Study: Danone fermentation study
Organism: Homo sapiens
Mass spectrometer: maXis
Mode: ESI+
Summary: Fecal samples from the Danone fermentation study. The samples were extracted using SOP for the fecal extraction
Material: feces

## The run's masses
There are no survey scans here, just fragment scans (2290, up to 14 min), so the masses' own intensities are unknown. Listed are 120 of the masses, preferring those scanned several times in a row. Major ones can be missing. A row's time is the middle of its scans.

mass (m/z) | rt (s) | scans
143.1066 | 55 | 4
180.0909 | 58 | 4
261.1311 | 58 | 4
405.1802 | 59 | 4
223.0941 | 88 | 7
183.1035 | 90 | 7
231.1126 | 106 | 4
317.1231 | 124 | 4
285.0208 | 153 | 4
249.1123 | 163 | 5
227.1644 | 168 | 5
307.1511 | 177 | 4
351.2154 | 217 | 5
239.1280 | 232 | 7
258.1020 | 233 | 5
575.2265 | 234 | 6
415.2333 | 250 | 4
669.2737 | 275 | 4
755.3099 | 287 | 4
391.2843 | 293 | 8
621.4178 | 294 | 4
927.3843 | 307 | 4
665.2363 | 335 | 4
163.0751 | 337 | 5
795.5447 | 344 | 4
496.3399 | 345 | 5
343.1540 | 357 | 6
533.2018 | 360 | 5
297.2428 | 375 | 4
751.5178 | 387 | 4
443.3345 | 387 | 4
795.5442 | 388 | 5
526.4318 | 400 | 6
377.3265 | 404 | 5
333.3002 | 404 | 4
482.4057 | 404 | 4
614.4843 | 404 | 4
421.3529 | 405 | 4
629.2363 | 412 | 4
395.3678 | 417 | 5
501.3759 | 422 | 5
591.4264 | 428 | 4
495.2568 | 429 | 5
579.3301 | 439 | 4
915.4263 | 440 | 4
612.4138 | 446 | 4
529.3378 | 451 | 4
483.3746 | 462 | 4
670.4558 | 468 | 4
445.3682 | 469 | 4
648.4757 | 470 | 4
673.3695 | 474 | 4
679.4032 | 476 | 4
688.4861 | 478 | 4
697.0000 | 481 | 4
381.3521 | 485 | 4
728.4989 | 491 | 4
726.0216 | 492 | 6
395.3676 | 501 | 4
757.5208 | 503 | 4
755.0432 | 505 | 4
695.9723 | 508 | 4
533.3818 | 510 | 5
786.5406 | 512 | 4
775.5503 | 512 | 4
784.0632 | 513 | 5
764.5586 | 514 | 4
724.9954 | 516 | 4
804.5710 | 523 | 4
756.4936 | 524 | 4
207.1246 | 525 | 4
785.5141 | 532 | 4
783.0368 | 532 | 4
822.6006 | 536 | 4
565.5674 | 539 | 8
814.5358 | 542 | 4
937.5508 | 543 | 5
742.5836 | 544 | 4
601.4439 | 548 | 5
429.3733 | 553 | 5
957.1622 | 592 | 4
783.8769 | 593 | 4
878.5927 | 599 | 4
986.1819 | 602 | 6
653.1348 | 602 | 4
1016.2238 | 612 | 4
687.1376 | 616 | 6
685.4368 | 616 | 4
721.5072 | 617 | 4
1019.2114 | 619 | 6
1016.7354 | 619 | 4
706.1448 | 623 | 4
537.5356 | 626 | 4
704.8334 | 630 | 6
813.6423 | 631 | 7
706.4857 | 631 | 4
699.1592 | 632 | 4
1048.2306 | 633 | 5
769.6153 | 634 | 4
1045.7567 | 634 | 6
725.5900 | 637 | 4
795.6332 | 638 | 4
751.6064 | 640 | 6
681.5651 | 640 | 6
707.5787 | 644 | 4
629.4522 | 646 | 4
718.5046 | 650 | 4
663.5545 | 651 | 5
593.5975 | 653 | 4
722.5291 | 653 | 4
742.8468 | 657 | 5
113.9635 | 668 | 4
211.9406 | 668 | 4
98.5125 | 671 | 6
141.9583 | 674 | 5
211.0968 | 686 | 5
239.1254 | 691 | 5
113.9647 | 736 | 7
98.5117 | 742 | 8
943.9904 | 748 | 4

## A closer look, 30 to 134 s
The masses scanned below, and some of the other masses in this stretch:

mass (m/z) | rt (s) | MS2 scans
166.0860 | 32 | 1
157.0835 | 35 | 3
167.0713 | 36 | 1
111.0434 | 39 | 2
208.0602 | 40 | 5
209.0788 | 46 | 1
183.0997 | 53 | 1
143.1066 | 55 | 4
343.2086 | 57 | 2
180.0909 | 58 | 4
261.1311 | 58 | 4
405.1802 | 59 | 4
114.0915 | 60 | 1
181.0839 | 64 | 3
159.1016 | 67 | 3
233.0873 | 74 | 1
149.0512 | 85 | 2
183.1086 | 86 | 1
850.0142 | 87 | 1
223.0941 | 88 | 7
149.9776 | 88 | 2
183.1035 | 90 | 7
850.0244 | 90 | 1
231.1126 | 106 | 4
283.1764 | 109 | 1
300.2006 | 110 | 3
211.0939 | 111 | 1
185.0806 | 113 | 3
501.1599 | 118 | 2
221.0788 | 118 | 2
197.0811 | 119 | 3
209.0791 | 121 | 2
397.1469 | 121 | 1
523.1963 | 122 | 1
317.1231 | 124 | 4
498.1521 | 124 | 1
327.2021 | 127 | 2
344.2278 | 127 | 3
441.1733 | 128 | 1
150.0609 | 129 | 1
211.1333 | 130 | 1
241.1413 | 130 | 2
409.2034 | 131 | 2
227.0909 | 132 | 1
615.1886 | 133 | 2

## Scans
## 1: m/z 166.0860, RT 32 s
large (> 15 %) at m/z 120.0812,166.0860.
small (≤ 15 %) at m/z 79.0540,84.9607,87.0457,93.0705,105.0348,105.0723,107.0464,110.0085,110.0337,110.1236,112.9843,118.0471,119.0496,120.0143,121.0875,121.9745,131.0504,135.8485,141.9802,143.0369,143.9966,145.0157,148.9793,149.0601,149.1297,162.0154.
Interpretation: Composition C9H12NO2+; not identified further.
Possible structures (probability):
  Cinnamic acid, O=C(O)C=Cc1ccccc1 as [M+NH4]+: 26%
  Phenylalanine, NC(Cc1ccccc1)C(=O)O as [M+H]+: 14%
  none of these: 60%
Peaks:
  166.0860 C9H12NO2+ (precursor)
  149.0601 C9H9O2+ (loss of NH3)
  120.0812 C8H10N+ (loss of CH2O2)
  119.0496 C8H7O+ (loss of CH5NO)

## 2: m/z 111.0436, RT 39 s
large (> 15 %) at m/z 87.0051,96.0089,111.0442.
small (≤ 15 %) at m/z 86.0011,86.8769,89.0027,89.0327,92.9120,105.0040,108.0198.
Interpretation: Best ion formula, uncertain: C6H7O2+. A better scan would help confirm this.

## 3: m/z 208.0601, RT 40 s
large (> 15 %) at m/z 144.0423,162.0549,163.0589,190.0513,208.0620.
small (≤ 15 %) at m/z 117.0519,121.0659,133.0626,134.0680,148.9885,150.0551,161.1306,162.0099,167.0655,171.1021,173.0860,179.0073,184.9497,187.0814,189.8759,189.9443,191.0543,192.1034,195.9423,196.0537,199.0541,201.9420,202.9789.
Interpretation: Composition C10H10NO4+; not identified further.
Peaks:
  208.0620 C10H10NO4+ (precursor)
  162.0549 C9H8NO2+ (loss of CH2O2)
  150.0551 C8H8NO2+ (loss of C2H2O2)

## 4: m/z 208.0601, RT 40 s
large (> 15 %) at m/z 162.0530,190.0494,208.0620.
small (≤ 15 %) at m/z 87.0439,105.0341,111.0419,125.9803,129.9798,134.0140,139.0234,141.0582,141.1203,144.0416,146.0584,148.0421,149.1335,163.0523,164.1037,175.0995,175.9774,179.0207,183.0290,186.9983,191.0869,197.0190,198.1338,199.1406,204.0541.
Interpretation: Best ion formula, uncertain: C10H10NO4+.

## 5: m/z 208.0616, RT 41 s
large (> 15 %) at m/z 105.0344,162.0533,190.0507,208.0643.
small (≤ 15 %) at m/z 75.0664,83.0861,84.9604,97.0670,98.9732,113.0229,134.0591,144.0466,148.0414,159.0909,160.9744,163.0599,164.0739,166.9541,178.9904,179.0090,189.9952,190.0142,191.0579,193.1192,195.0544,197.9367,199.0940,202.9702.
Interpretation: Composition C10H10NO4+; not identified further. A better scan would help confirm this.

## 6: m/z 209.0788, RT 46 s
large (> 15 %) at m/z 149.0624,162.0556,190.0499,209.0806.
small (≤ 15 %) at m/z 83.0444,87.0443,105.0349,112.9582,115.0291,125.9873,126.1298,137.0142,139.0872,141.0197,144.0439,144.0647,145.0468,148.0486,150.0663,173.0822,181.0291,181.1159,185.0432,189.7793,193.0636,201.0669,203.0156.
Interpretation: Best ion formula, uncertain: C9H14NaO4+. A better scan would help confirm this. Much of the strong signal is not assigned to this ion.

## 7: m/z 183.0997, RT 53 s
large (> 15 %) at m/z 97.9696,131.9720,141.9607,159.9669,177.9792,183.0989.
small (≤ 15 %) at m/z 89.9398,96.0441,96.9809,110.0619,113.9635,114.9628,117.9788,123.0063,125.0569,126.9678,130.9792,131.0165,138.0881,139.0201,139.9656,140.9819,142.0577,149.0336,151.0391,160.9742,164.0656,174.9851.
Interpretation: Reads as inorganic or metal-containing ion. A better scan would help confirm this.

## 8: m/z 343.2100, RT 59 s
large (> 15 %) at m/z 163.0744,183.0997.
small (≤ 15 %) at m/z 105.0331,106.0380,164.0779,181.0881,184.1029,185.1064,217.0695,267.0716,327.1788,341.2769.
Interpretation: Composition C16H32NaO6+; not identified further.
Peaks:
  183.0997 C8H16NaO3+
  163.0744 C10H11O2+
  105.0331 C7H5O+

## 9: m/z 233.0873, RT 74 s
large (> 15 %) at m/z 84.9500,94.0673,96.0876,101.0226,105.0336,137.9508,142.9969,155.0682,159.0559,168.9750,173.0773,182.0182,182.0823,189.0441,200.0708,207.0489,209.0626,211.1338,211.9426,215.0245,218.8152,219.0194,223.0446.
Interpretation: Fragments with one fitting formula: 101.0226 C4H5O3+.

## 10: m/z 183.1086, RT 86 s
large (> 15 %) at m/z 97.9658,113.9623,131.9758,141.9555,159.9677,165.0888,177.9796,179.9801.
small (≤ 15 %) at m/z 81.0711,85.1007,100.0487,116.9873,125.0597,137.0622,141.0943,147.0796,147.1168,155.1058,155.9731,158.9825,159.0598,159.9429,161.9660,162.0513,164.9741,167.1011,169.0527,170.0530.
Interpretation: Fragments with one fitting formula: 85.1007 C6H13+.

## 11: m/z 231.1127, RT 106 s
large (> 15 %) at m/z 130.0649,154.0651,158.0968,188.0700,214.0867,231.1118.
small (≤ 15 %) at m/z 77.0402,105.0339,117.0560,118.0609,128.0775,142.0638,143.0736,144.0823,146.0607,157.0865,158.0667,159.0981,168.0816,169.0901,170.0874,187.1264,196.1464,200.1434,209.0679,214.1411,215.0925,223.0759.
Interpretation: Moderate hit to Tetrahydroharman-3-carboxylic acid, c12ccccc1[nH]c1c2CC(C(=O)O)NC1C; C13H14N2O2 as [M+H]+. The formula is firmer than the structure.
Peaks:
  231.1118 C13H15N2O2+ (precursor)
  214.0867 C13H12NO2+ (loss of NH3)
  188.0700 C11H10NO2+ (loss of C2H5N)
  158.0968 C11H12N+ (loss of C2H3NO2)
  154.0651 C11H8N+ (loss of C2H7NO2)
  146.0607 C9H8NO+ (loss of C4H7NO)
  130.0649 C9H8N+

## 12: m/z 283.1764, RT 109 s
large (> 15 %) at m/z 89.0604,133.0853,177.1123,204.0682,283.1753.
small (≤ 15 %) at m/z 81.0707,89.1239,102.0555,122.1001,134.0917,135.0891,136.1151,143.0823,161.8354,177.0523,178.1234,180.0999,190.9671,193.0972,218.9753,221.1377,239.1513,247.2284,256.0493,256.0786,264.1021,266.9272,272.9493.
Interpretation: Tentatively Hexaethylene glycol, OCCOCCOCCOCCOCCOCCO (C12H26O7, [M+H]+). A better scan would help confirm this.
Possible structures for C12H26O7 [M+H]+ (probability):
  Hexaethylene glycol, OCCOCCOCCOCCOCCOCCO: 54%
  none of these: 46%
Peaks:
  283.1753 C12H27O7+ (precursor)
  221.1377 C10H21O5+ (loss of C2H6O2)
  177.1123 C8H17O4+
  133.0853 C6H13O3+
  89.0604 C4H9O2+
  81.0707 C6H9+

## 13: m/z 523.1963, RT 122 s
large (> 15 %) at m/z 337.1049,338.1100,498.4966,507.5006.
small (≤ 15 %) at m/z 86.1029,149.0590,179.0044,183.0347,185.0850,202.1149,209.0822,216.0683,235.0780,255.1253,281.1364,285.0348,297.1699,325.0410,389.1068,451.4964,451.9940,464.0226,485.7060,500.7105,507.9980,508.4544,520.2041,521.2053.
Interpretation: Best ion formula, uncertain: C29H31O9+.
Peaks:
  337.1049 C20H17O5+
  281.1364 C15H21O5+
  149.0590 C9H9O2+

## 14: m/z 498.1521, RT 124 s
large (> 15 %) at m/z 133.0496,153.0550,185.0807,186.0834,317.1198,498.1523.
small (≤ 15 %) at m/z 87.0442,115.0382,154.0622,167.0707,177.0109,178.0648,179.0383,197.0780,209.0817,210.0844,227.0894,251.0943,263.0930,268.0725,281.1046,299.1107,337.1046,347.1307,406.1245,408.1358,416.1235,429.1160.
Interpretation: Fragments with one fitting formula: 167.0707 C9H11O3+, 153.0550 C8H9O3+, 115.0382 C5H7O3+, 87.0442 C4H7O2+.

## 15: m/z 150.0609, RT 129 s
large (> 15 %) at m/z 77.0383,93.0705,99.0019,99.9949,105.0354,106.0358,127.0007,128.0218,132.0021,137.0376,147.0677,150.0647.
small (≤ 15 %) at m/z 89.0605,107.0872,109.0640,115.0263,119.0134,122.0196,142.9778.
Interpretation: Fragments with one fitting formula: 89.0605 C4H9O2+.

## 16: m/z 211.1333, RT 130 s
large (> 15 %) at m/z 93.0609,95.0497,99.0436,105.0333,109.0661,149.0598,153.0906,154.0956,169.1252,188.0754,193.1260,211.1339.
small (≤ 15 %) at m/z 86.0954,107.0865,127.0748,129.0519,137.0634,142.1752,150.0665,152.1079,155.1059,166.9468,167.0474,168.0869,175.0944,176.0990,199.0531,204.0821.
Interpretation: Ion C12H19O3+, likely [M+H]+ of C12H18O3; structure open. A better scan would help confirm this.
Peaks:
  211.1339 C12H19O3+ (precursor)
  155.1059 C9H15O2+ (loss of C3H4O)
  153.0906 C9H13O2+ (loss of C3H6O)
  150.0665 C9H10O2+•
  149.0598 C9H9O2+
  127.0748 C7H11O2+ (loss of C5H8O)
  105.0333 C7H5O+
  99.0436 C5H7O2+
  95.0497 C6H7O+

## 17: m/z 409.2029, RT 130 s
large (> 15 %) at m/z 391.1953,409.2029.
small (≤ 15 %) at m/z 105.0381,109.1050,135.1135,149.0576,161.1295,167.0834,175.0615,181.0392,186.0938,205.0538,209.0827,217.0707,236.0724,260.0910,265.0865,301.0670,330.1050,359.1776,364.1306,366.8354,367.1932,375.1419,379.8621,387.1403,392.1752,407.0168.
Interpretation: Neutral losses: NH3 to 392.1752, C2H2O to 367.1932.

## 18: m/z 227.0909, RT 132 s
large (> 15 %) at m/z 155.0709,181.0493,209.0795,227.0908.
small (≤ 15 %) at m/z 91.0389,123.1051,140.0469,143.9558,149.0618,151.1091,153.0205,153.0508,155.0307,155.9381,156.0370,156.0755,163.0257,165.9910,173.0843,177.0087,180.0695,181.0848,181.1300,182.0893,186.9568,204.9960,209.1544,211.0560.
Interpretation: Composition C11H15O5+; not identified further.
Possible structures for C11H14O5 [M+H]+ (probability):
  COc1cc(C(=O)CCO)cc(OC)c1O: 18%
  none of these: 82%
Peaks:
  227.0908 C11H15O5+ (precursor)
  209.0795 C11H13O4+ (loss of H2O)
  181.0848 C10H13O3+ (loss of CH2O2)
  181.0493 C9H9O4+ (loss of C2H6O)
  155.0709 C8H11O3+ (loss of C3H4O2)
  140.0469 C7H8O3+•
  91.0389 C3H7O3+

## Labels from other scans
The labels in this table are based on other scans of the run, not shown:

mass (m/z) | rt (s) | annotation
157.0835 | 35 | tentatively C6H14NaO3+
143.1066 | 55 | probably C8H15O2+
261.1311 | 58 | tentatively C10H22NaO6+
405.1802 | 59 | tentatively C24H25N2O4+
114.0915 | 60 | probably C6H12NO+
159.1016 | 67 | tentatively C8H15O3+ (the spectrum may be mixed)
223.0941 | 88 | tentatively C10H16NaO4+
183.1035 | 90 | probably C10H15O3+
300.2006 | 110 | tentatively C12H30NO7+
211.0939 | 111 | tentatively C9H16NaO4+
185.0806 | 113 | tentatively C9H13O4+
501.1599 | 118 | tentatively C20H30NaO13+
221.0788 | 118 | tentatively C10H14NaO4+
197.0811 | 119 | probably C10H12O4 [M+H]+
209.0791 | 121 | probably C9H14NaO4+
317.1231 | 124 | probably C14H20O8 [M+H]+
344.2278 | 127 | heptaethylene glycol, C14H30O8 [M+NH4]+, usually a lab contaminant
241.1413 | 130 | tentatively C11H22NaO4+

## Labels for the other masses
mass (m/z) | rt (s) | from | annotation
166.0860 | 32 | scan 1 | C9H12NO2+
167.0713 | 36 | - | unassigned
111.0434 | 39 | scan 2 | tentatively C6H7O2+
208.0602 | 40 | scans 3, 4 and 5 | C10H10NO4+
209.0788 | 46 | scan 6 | tentatively C9H14NaO4+ (the spectrum may be mixed)
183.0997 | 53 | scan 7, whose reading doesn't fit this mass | unassigned
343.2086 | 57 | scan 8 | C16H32NaO6+
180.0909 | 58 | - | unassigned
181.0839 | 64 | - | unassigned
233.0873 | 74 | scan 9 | unassigned
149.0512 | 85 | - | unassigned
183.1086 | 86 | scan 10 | unassigned
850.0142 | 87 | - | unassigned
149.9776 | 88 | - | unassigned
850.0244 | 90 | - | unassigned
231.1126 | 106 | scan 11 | tentatively Tetrahydroharman-3-carboxylic acid or an isomer, C13H14N2O2 [M+H]+
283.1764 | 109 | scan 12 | tentatively Hexaethylene glycol, C12H26O7 [M+H]+, usually a lab contaminant
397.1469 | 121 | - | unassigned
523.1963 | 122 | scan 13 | tentatively C29H31O9+
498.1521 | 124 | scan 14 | unassigned
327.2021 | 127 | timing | probably [M+H]+ of the molecule that gives 344.2278 (heptaethylene glycol), usually a lab contaminant
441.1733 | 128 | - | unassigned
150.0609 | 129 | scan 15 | unassigned
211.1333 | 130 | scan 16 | probably C12H18O3 [M+H]+
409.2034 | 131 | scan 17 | unassigned
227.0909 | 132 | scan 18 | C11H15O5+
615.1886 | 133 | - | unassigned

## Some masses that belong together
- At 127 s, 2 masses probably come from one molecule, heptaethylene glycol (C14H30O8), usually a lab contaminant: 344.2278 [M+NH4]+ and 327.2021 [M+H]+.